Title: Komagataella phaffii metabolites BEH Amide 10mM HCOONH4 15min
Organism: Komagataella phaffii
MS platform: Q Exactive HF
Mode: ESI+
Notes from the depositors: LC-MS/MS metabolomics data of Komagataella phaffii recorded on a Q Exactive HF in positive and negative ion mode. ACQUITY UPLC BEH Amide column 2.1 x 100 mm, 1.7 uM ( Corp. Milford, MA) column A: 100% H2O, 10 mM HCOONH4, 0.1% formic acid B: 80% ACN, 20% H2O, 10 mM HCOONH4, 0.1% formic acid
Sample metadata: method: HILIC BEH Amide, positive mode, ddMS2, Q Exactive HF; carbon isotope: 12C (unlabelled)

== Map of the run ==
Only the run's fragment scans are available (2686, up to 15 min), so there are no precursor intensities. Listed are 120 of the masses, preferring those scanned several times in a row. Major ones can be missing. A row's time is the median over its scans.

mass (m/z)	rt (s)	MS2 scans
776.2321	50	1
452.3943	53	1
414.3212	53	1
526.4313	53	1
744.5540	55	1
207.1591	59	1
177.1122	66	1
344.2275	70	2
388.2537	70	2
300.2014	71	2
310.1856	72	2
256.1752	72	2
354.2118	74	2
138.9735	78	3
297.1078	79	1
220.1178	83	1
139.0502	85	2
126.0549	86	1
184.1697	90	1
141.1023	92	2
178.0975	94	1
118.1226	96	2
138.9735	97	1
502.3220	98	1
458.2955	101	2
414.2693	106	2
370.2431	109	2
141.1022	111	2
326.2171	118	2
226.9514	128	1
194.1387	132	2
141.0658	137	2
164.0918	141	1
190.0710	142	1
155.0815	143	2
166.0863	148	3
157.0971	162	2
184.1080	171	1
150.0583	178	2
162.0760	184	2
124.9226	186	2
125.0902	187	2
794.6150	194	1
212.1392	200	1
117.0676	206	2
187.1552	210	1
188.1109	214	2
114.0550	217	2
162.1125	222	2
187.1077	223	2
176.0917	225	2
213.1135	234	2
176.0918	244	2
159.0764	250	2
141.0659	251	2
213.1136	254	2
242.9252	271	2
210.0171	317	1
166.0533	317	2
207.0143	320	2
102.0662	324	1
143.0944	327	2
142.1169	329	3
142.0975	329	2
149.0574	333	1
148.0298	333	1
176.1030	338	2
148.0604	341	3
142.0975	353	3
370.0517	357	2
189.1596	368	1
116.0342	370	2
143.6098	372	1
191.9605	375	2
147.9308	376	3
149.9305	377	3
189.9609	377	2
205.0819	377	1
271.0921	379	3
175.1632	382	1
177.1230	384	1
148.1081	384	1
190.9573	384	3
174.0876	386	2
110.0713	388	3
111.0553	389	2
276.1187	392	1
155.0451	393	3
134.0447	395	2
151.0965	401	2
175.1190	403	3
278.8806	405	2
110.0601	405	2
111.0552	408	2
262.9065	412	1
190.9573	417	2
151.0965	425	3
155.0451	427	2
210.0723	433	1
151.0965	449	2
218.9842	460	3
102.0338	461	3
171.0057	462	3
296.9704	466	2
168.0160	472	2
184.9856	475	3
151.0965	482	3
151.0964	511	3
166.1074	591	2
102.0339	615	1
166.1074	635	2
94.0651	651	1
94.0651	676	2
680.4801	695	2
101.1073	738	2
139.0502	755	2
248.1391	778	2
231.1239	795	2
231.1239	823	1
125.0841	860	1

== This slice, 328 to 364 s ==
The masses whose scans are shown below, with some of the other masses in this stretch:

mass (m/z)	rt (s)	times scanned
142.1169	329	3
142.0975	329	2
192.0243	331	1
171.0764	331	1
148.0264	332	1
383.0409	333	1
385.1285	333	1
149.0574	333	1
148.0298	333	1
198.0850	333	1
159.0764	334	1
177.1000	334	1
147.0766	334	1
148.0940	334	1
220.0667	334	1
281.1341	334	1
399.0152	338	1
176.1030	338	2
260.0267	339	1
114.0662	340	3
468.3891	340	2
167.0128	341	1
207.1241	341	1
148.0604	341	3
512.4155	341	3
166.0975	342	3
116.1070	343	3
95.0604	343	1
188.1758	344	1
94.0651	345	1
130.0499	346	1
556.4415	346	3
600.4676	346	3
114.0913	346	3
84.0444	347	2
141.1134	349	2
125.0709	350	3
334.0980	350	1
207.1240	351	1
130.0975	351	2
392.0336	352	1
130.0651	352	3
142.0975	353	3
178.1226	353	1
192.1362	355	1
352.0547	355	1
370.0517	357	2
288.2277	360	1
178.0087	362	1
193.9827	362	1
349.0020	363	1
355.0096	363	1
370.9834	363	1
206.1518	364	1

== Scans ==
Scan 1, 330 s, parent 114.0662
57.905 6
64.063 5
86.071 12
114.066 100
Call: Likely formula C4H7N3O ([M+H]+, ion C4H8N3O+).
Ranked candidates for C4H7N3O [M+H]+:
Creatinine, CN1CC(=O)NC1=N 0.30
not listed 0.70
Peak formulas, by exact mass:
m/z 114.066 C4H8N3O+ (precursor)
m/z 86.071 C3H8N3+ (CO lost)

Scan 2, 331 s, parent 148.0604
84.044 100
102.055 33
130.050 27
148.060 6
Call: [M+H]+, C5H9NO4, NC(CCC(=O)O)C(=O)O, glutamic acid [level 2]. Class: Carboxylic acids and derivatives.
Peak formulas, by exact mass:
m/z 148.060 C5H10NO4+ (precursor)
m/z 130.050 C5H8NO3+ (H2O lost)
m/z 102.055 C4H8NO2+ (CH2O2 lost)
m/z 84.044 C4H6NO+ (CH2O2 + H2O lost)

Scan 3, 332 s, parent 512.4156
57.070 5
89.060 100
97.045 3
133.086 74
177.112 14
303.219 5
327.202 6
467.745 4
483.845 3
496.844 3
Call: Likely formula C26H54O8 ([M+NH4]+, ion C26H58NO8+). Likely class: Organooxygen compounds.
Ranked candidates for C26H54O8 [M+NH4]+:
Dodecylheptaglycol, CCCCCCCCCCCCOCCOCCOCCOCCOCCOCCOCCO 0.16
CCCCCCCCCCC(C)OCCOCCOCCOCCOCCOCCOCCO (in silico) 0.04
not listed 0.80
Peak formulas, by exact mass:
m/z 327.202 C14H31O8+ (C12H27N lost)
m/z 177.112 C8H17O4+
m/z 133.086 C6H13O3+
m/z 89.060 C4H9O2+
m/z 57.070 C4H9+

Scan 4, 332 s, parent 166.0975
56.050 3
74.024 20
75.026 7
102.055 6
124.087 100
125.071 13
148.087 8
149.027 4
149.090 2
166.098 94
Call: Likely formula C8H11N3O ([M+H]+, ion C8H12N3O+). Likely class: Organonitrogen compounds.
Peak formulas, by exact mass:
m/z 166.098 C8H12N3O+ (precursor)
m/z 148.087 C8H10N3+ (H2O lost)
m/z 125.071 C6H9N2O+ (C2H3N lost)
m/z 124.087 C6H10N3+ (C2H2O lost)

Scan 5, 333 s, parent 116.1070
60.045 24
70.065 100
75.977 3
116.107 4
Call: The ion is C6H14NO+.
Peak formulas, by exact mass:
m/z 116.107 C6H14NO+ (precursor)
m/z 70.065 C4H8N+ (C2H6O lost)
m/z 60.045 C2H6NO+ (C4H8 lost)

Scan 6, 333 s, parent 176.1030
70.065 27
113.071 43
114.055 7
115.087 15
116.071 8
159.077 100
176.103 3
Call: Citrulline, C6H13N3O3, [M+H]+, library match (level 2). SMILES OC(=O)C(N)CCCNC(N)=O. (Organic acids and derivatives / Carboxylic acids and derivatives).
Peak formulas, by exact mass:
m/z 176.103 C6H14N3O3+ (precursor)
m/z 159.077 C6H11N2O3+ (NH3 lost)
m/z 116.071 C5H10NO2+ (*CCCC(N)C(=O)O)
m/z 115.087 C5H11N2O+ (CH3NO2 lost)
m/z 114.055 C5H8NO2+ (CH6N2O lost)
m/z 113.071 C5H9N2O+ (CH5NO2 lost)
m/z 70.065 C4H8N+ (C2H6N2O3 lost)

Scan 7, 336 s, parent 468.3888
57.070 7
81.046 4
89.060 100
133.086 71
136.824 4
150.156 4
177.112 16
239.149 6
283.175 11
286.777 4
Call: Likely formula C24H50O7 ([M+NH4]+, ion C24H54NO7+). Likely class: Organooxygen compounds.
Ranked candidates for C24H50O7 [M+NH4]+:
Hexaethylene glycol monododecyl ether, CCCCCCCCCCCCOCCOCCOCCOCCOCCOCCO 0.09
CCCCCCCCCCC(C)OCCOCCOCCOCCOCCOCCO (in silico) 0.05
CCCCCCCC(CCCC)OCCOCCOCCOCCOCCOCCO 0.04
not listed 0.82
Peak formulas, by exact mass:
m/z 283.175 C12H27O7+ (C12H27N lost)
m/z 239.149 C10H23O6+
m/z 57.070 C4H9+

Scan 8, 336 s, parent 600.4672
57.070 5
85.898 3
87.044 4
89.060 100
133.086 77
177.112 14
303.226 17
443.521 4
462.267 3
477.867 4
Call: Polidocanol, CCCCCCCCCCCCOCCOCCOCCOCCOCCOCCOCCOCCOCCO or a close isomer (C30H62O10, [M+NH4]+). Likely class: Organooxygen compounds.
Ranked candidates for C30H62O10 [M+NH4]+:
Polidocanol, CCCCCCCCCCCCOCCOCCOCCOCCOCCOCCOCCOCCOCCO 0.42
not listed 0.58
Peak formulas, by exact mass:
m/z 177.112 C8H17O4+
m/z 133.086 C6H13O3+
m/z 89.060 C4H9O2+
m/z 57.070 C4H9+

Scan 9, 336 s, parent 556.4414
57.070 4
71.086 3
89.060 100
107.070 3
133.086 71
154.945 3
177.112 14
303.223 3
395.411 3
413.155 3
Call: Tentatively Octaethylene glycol monododecyl ether, CCCCCCCCCCCCOCCOCCOCCOCCOCCOCCOCCOCCO or a related isomer (C28H58O9, [M+NH4]+). Likely class: Organooxygen compounds.
Ranked candidates for C28H58O9 [M+NH4]+:
Octaethylene glycol monododecyl ether, CCCCCCCCCCCCOCCOCCOCCOCCOCCOCCOCCOCCO 0.41
not listed 0.59
Peak formulas, by exact mass:
m/z 177.112 C8H17O4+
m/z 133.086 C6H13O3+
m/z 89.060 C4H9O2+

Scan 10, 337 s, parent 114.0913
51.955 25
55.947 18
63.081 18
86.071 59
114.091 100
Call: Tentative composition C6H12NO+.

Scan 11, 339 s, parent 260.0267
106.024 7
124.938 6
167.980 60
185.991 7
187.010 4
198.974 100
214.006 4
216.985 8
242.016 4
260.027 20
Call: Likely inorganic or metal-containing ion.

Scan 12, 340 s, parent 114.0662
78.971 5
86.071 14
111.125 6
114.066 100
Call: Likely formula C4H7N3O ([M+H]+, ion C4H8N3O+).
Ranked candidates for C4H7N3O [M+H]+:
Creatinine, CN1CC(=O)NC1=N 0.14
not listed 0.86
Peak formulas, by exact mass:
m/z 114.066 C4H8N3O+ (precursor)
m/z 86.071 C3H8N3+ (CO lost)

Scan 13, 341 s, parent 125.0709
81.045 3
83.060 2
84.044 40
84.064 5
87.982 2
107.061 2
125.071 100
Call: The ion is C6H9N2O+.
Peak formulas, by exact mass:
m/z 125.071 C6H9N2O+ (precursor)
m/z 107.061 C6H7N2+ (H2O lost)
m/z 84.044 C4H6NO+ (C2H3N lost)
m/z 83.060 C4H7N2+ (C2H2O lost)
m/z 81.045 C4H5N2+ (C2H4O lost)

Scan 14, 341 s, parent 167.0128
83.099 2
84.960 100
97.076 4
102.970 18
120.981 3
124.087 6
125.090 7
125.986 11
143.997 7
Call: Likely inorganic or metal-containing ion.

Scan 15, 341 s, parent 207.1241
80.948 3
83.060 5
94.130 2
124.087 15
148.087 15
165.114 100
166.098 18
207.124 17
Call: Likely formula C10H14N4O ([M+H]+, ion C10H15N4O+).
Peak formulas, by exact mass:
m/z 207.124 C10H15N4O+ (precursor)
m/z 166.098 C8H12N3O+ (C2H3N lost)
m/z 165.114 C8H13N4+ (C2H2O lost)
m/z 148.087 C8H10N3+ (C2H5NO lost)
m/z 124.087 C6H10N3+ (C4H5NO lost)
m/z 83.060 C4H7N2+ (C6H8N2O lost)

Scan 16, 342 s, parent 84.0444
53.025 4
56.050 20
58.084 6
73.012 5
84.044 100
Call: Tentative composition C4H6NO+. Possibly formed in the source.
Peak formulas, by exact mass:
m/z 84.044 C4H6NO+ (precursor)
m/z 56.050 C3H6N+ (CO lost)

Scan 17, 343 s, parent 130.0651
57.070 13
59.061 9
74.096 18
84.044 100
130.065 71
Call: Tentative composition C9H8N+.

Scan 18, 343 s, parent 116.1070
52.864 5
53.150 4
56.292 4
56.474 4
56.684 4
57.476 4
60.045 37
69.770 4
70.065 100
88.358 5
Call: The ion is C6H14NO+.
Peak formulas, by exact mass:
m/z 70.065 C4H8N+ (C2H6O lost)
m/z 60.045 C2H6NO+ (C4H8 lost)

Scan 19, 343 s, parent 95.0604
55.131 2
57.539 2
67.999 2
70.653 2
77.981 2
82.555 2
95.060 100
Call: The ion is C5H7N2+. Possibly formed in the source.

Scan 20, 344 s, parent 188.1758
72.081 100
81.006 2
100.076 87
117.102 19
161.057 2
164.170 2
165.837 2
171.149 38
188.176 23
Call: Tentatively N1-Acetylspermidine, CC(=O)NCCCNCCCCN (C9H21N3O, [M+H]+). Likely class: Carboximidic acids and derivatives.
Ranked candidates for C9H21N3O [M+H]+:
N1-Acetylspermidine, CC(=O)NCCCNCCCCN 0.52
N8-Acetylspermidine, CC(=O)NCCCCNCCCN 0.06
not listed 0.42
Peak formulas, by exact mass:
m/z 188.176 C9H22N3O+ (precursor)
m/z 171.149 C9H19N2O+ (NH3 lost)
m/z 117.102 C5H13N2O+ (C4H9N lost)
m/z 100.076 C5H10NO+ (C4H12N2 lost)
m/z 72.081 C4H10N+ (C5H12N2O lost)

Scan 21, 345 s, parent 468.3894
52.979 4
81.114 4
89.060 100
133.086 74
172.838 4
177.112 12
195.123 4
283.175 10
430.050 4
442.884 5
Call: Likely formula C24H50O7 ([M+NH4]+, ion C24H54NO7+). Likely class: Organooxygen compounds.
Ranked candidates for C24H50O7 [M+NH4]+:
Hexaethylene glycol monododecyl ether, CCCCCCCCCCCCOCCOCCOCCOCCOCCOCCO 0.09
CCCCCCCCCCC(C)OCCOCCOCCOCCOCCOCCO (in silico) 0.05
CCCCCCCC(CCCC)OCCOCCOCCOCCOCCOCCO 0.04
not listed 0.82
Peak formulas, by exact mass:
m/z 283.175 C12H27O7+ (C12H27N lost)

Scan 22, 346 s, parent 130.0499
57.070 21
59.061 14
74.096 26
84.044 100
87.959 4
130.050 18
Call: The ion is C5H8NO3+.
Peak formulas, by exact mass:
m/z 130.050 C5H8NO3+ (precursor)
m/z 84.044 C4H6NO+ (CH2O2 lost)

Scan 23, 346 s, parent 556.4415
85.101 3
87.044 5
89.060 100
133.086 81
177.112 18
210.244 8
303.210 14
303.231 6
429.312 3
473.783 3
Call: Tentatively Octaethylene glycol monododecyl ether, CCCCCCCCCCCCOCCOCCOCCOCCOCCOCCOCCOCCO or a related isomer (C28H58O9, [M+NH4]+). Likely class: Organooxygen compounds.
Ranked candidates for C28H58O9 [M+NH4]+:
Octaethylene glycol monododecyl ether, CCCCCCCCCCCCOCCOCCOCCOCCOCCOCCOCCOCCO 0.44
not listed 0.56
Peak formulas, by exact mass:
m/z 303.231 C20H31O2+
m/z 177.112 C8H17O4+
m/z 133.086 C6H13O3+
m/z 89.060 C4H9O2+
m/z 87.044 C4H7O2+

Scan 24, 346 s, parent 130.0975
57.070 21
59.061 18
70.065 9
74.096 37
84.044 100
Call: Likely formula C5H11N3O ([M+H]+, ion C5H12N3O+).
Peak formulas, by exact mass:
m/z 84.044 C4H6NO+ (CH6N2 lost)
m/z 74.096 C4H12N+ (CN2O lost)
m/z 70.065 C4H8N+ (CH4N2O lost)
m/z 59.061 C2H7N2+ (C3H5NO lost)
m/z 57.070 C4H9+ (CH3N3O lost)

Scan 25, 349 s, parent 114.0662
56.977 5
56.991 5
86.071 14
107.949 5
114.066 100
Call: Likely formula C4H7N3O ([M+H]+, ion C4H8N3O+).

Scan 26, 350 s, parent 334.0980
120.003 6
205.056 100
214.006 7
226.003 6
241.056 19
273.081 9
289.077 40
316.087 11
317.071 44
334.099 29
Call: Neutral losses: NH3 to 317.071, H2O to 316.087, CH3NO to 289.077, C5H7NO3 to 205.056. Candidate ion formulas, none certain: C17H17N3NaOS+ 0.12. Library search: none.

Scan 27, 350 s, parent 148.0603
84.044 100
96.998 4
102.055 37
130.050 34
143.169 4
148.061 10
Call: Best structure, with high confidence: glutamic acid, NC(CCC(=O)O)C(=O)O (C5H9NO4, [M+H]+). Likely class: Carboxylic acids and derivatives.
Ranked candidates for C5H9NO4 [M+H]+:
glutamic acid, NC(CCC(=O)O)C(=O)O 0.93
not listed 0.07
Peak formulas, by exact mass:
m/z 148.061 C5H10NO4+ (precursor)
m/z 130.050 C5H8NO3+ (H2O lost)
m/z 102.055 C4H8NO2+ (CH2O2 lost)
m/z 84.044 C4H6NO+ (CH2O2 + H2O lost)

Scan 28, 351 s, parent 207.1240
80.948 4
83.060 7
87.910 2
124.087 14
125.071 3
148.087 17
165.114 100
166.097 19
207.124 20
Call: Likely formula C10H14N4O ([M+H]+, ion C10H15N4O+).
Peak formulas, by exact mass:
m/z 207.124 C10H15N4O+ (precursor)
m/z 166.097 C8H12N3O+ (C2H3N lost)
m/z 165.114 C8H13N4+ (C2H2O lost)
m/z 148.087 C8H10N3+ (C2H5NO lost)
m/z 124.087 C6H10N3+ (C4H5NO lost)
m/z 83.060 C4H7N2+ (C6H8N2O lost)

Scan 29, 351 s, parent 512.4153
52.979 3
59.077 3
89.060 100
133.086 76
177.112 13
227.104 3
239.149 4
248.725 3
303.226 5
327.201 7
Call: Likely formula C26H54O8 ([M+NH4]+, ion C26H58NO8+). Likely class: Organooxygen compounds.
Peak formulas, by exact mass:
m/z 327.201 C14H31O8+ (C12H27N lost)
m/z 177.112 C8H17O4+
m/z 133.086 C6H13O3+
m/z 89.060 C4H9O2+

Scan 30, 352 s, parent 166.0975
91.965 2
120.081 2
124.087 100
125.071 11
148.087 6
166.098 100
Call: The ion is C8H12N3O+. Likely class: Organonitrogen compounds.
Peak formulas, by exact mass:
m/z 166.098 C8H12N3O+ (precursor)
m/z 148.087 C8H10N3+ (H2O lost)
m/z 125.071 C6H9N2O+ (C2H3N lost)
m/z 124.087 C6H10N3+ (C2H2O lost)

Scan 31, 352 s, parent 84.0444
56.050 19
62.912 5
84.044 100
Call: The ion is C4H6NO+. Possibly formed in the source.
Peak formulas, by exact mass:
m/z 84.044 C4H6NO+ (precursor)
m/z 56.050 C3H6N+ (CO lost)

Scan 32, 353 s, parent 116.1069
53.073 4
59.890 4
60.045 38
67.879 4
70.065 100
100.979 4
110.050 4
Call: The ion is C6H14NO+.
Peak formulas, by exact mass:
m/z 70.065 C4H8N+ (C2H6O lost)
m/z 60.045 C2H6NO+ (C4H8 lost)

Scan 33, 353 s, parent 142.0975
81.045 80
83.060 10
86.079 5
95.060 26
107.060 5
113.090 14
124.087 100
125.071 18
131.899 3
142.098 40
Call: Level 2: Histidinol | C6H11N3O | [M+H]+ | NC(CO)Cc1cnc[nH]1. Class: Organic nitrogen compounds / Organonitrogen compounds.
Peak formulas, by exact mass:
m/z 142.098 C6H12N3O+ (precursor)
m/z 125.071 C6H9N2O+ (NH3 lost)
m/z 124.087 C6H10N3+ (H2O lost)
m/z 107.060 C6H7N2+ (H2O + NH3 lost)
m/z 95.060 C5H7N2+ (CH5NO lost)
m/z 83.060 C4H7N2+ (*Cc1cnc[nH]1)
m/z 81.045 C4H5N2+ (*Cc1cnc[nH]1)

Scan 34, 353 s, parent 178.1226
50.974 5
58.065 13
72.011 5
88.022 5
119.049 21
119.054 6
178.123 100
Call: The ion is C11H16NO+.
Ranked candidates for C11H16NO [M]+:
trimethyl(phenacyl)azanium, C[N+](C)(C)CC(=O)c1ccccc1 0.25
(2-formylphenyl)methyl-trimethylazanium, C[N+](C)(C)Cc1ccccc1C=O 0.11
trimethyl-(4-methylbenzoyl)azanium, Cc1ccc(C(=O)[N+](C)(C)C)cc1 0.05
not listed 0.59
Peak formulas, by exact mass:
m/z 178.123 C11H16NO+ (precursor)
m/z 119.049 C8H7O+ (C3H9N lost)
m/z 58.065 C3H8N+ (C8H8O lost)

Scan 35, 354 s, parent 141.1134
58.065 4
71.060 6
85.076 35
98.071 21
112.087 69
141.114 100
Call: [M+H]+ of Methenamine (C6H12N4); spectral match. C1N2CN3CN1CN(C2)C3. Class: Organoheterocyclic compounds > Triazinanes.
Peak formulas, by exact mass:
m/z 141.114 C6H13N4+ (precursor)
m/z 112.087 C5H10N3+ (CH3N lost)
m/z 98.071 C4H8N3+ (C2H5N lost)
m/z 85.076 C4H9N2+ (C2H4N2 lost)
m/z 71.060 C3H7N2+ (C3H6N2 lost)
m/z 58.065 C3H8N+ (C3H5N3 lost)

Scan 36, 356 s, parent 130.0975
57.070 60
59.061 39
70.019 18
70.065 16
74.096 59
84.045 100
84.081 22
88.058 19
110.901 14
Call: The ion is C5H12N3O+.
Peak formulas, by exact mass:
m/z 84.045 C4H6NO+ (CH6N2 lost)
m/z 74.096 C4H12N+ (CN2O lost)
m/z 70.065 C4H8N+ (CH4N2O lost)
m/z 59.061 C2H7N2+ (C3H5NO lost)
m/z 57.070 C4H9+ (CH3N3O lost)

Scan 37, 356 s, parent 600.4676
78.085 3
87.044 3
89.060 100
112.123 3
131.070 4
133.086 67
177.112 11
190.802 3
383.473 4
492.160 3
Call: Polidocanol, CCCCCCCCCCCCOCCOCCOCCOCCOCCOCCOCCOCCOCCO or a close isomer (C30H62O10, [M+NH4]+). Likely class: Organooxygen compounds.
Ranked candidates for C30H62O10 [M+NH4]+:
Polidocanol, CCCCCCCCCCCCOCCOCCOCCOCCOCCOCCOCCOCCOCCO 0.43
not listed 0.57
Peak formulas, by exact mass:
m/z 177.112 C8H17O4+
m/z 133.086 C6H13O3+
m/z 131.070 C6H11O3+
m/z 89.060 C4H9O2+

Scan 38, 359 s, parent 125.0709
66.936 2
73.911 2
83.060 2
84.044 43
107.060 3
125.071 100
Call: The ion is C6H9N2O+.
Peak formulas, by exact mass:
m/z 125.071 C6H9N2O+ (precursor)
m/z 107.060 C6H7N2+ (H2O lost)
m/z 84.044 C4H6NO+ (C2H3N lost)
m/z 83.060 C4H7N2+ (C2H2O lost)

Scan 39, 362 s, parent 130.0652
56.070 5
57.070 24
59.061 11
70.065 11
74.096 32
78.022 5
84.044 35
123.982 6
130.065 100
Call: Tentative composition C9H8N+.

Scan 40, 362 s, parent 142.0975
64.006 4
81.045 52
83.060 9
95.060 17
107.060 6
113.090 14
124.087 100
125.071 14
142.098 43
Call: [M+H]+, C6H11N3O, c1ncc(CC(N)CO)[nH]1, Histidinol [level 2]. Class: Organic nitrogen compounds / Organonitrogen compounds.
Peak formulas, by exact mass:
m/z 142.098 C6H12N3O+ (precursor)
m/z 125.071 C6H9N2O+ (NH3 lost)
m/z 124.087 C6H10N3+ (H2O lost)
m/z 107.060 C6H7N2+ (H2O + NH3 lost)
m/z 95.060 C5H7N2+ (CH5NO lost)
m/z 83.060 C4H7N2+ (*Cc1cnc[nH]1)
m/z 81.045 C4H5N2+ (*Cc1cnc[nH]1)

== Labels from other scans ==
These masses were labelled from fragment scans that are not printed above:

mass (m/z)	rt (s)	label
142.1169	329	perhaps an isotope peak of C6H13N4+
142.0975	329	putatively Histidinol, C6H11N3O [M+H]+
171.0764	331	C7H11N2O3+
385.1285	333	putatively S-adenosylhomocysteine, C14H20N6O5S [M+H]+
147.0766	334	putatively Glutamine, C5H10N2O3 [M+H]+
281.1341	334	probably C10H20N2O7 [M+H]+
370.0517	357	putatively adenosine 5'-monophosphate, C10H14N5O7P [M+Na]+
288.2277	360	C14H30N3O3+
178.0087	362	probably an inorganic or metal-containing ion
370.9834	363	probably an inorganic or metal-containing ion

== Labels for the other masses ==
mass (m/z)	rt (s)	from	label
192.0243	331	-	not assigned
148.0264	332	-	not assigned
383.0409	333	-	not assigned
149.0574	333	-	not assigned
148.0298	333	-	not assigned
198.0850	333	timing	probably [M+Na]+ of the molecule that gives 176.1030 (putatively Citrulline)
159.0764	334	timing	probably [M+H-NH3]+ of the molecule that gives 176.1030 (putatively Citrulline)
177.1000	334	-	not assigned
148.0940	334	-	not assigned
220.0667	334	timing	probably [M+2Na-H]+ of the molecule that gives 176.1030 (putatively Citrulline)
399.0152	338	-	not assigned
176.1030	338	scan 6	putatively Citrulline, C6H13N3O3 [M+H]+
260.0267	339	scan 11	probably an inorganic or metal-containing ion
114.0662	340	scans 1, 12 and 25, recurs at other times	probably C4H7N3O [M+H]+ (perhaps background, or a peak's tail)
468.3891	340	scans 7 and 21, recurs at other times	probably C24H50O7 [M+NH4]+ (perhaps background, or a peak's tail)
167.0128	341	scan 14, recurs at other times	probably an inorganic or metal-containing ion (perhaps background, or a peak's tail)
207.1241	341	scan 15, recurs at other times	probably C10H14N4O [M+H]+ (perhaps background, or a peak's tail)
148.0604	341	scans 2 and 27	putatively glutamic acid, C5H9NO4 [M+H]+
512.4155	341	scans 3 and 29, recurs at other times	probably C26H54O8 [M+NH4]+ (perhaps background, or a peak's tail)
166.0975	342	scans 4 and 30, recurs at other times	probably C8H11N3O [M+H]+ (perhaps background, or a peak's tail)
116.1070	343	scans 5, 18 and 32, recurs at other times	C6H14NO+ (perhaps background, or a peak's tail)
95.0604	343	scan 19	probably C5H7N2+
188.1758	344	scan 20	tentatively N1-Acetylspermidine, C9H21N3O [M+H]+
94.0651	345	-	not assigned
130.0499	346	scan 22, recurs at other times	C5H8NO3+ (perhaps background, or a peak's tail)
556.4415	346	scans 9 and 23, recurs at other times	tentatively Octaethylene glycol monododecyl ether or an isomer, C28H58O9 [M+NH4]+, usually a lab contaminant (perhaps background, or a peak's tail)
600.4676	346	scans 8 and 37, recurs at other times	Polidocanol or an isomer, C30H62O10 [M+NH4]+, usually a lab contaminant (perhaps background, or a peak's tail)
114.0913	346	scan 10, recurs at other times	tentatively C6H12NO+ (perhaps background, or a peak's tail)
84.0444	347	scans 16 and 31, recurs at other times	tentatively C4H6NO+ (perhaps background, or a peak's tail)
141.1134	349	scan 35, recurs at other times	putatively Methenamine, C6H12N4 [M+H]+, usually a lab contaminant (perhaps background, or a peak's tail)
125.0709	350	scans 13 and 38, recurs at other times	C6H9N2O+ (perhaps background, or a peak's tail)
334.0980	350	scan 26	not assigned
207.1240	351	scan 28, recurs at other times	probably C10H14N4O [M+H]+ (perhaps background, or a peak's tail)
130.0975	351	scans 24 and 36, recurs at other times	probably C5H11N3O [M+H]+ (perhaps background, or a peak's tail)
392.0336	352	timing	probably [M+2Na-H]+ of the molecule that gives 370.0517 (putatively adenosine 5'-monophosphate)
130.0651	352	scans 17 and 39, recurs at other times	tentatively C9H8N+ (perhaps background, or a peak's tail)
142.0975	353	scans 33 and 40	putatively Histidinol, C6H11N3O [M+H]+
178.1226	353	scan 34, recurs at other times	C11H16NO+ (perhaps background, or a peak's tail)
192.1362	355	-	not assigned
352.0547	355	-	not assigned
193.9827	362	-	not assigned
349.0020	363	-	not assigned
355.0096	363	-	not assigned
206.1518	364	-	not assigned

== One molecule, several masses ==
- At 338 s, 4 masses probably come from one molecule, putatively Citrulline (C6H13N3O3): 176.1030 [M+H]+, 198.0850 [M+Na]+, 220.0667 [M+2Na-H]+ and 159.0764 [M+H-NH3]+.
- At 357 s, 2 masses probably come from one molecule, putatively adenosine 5'-monophosphate (C10H14N5O7P): 370.0517 [M+Na]+ and 392.0336 [M+2Na-H]+.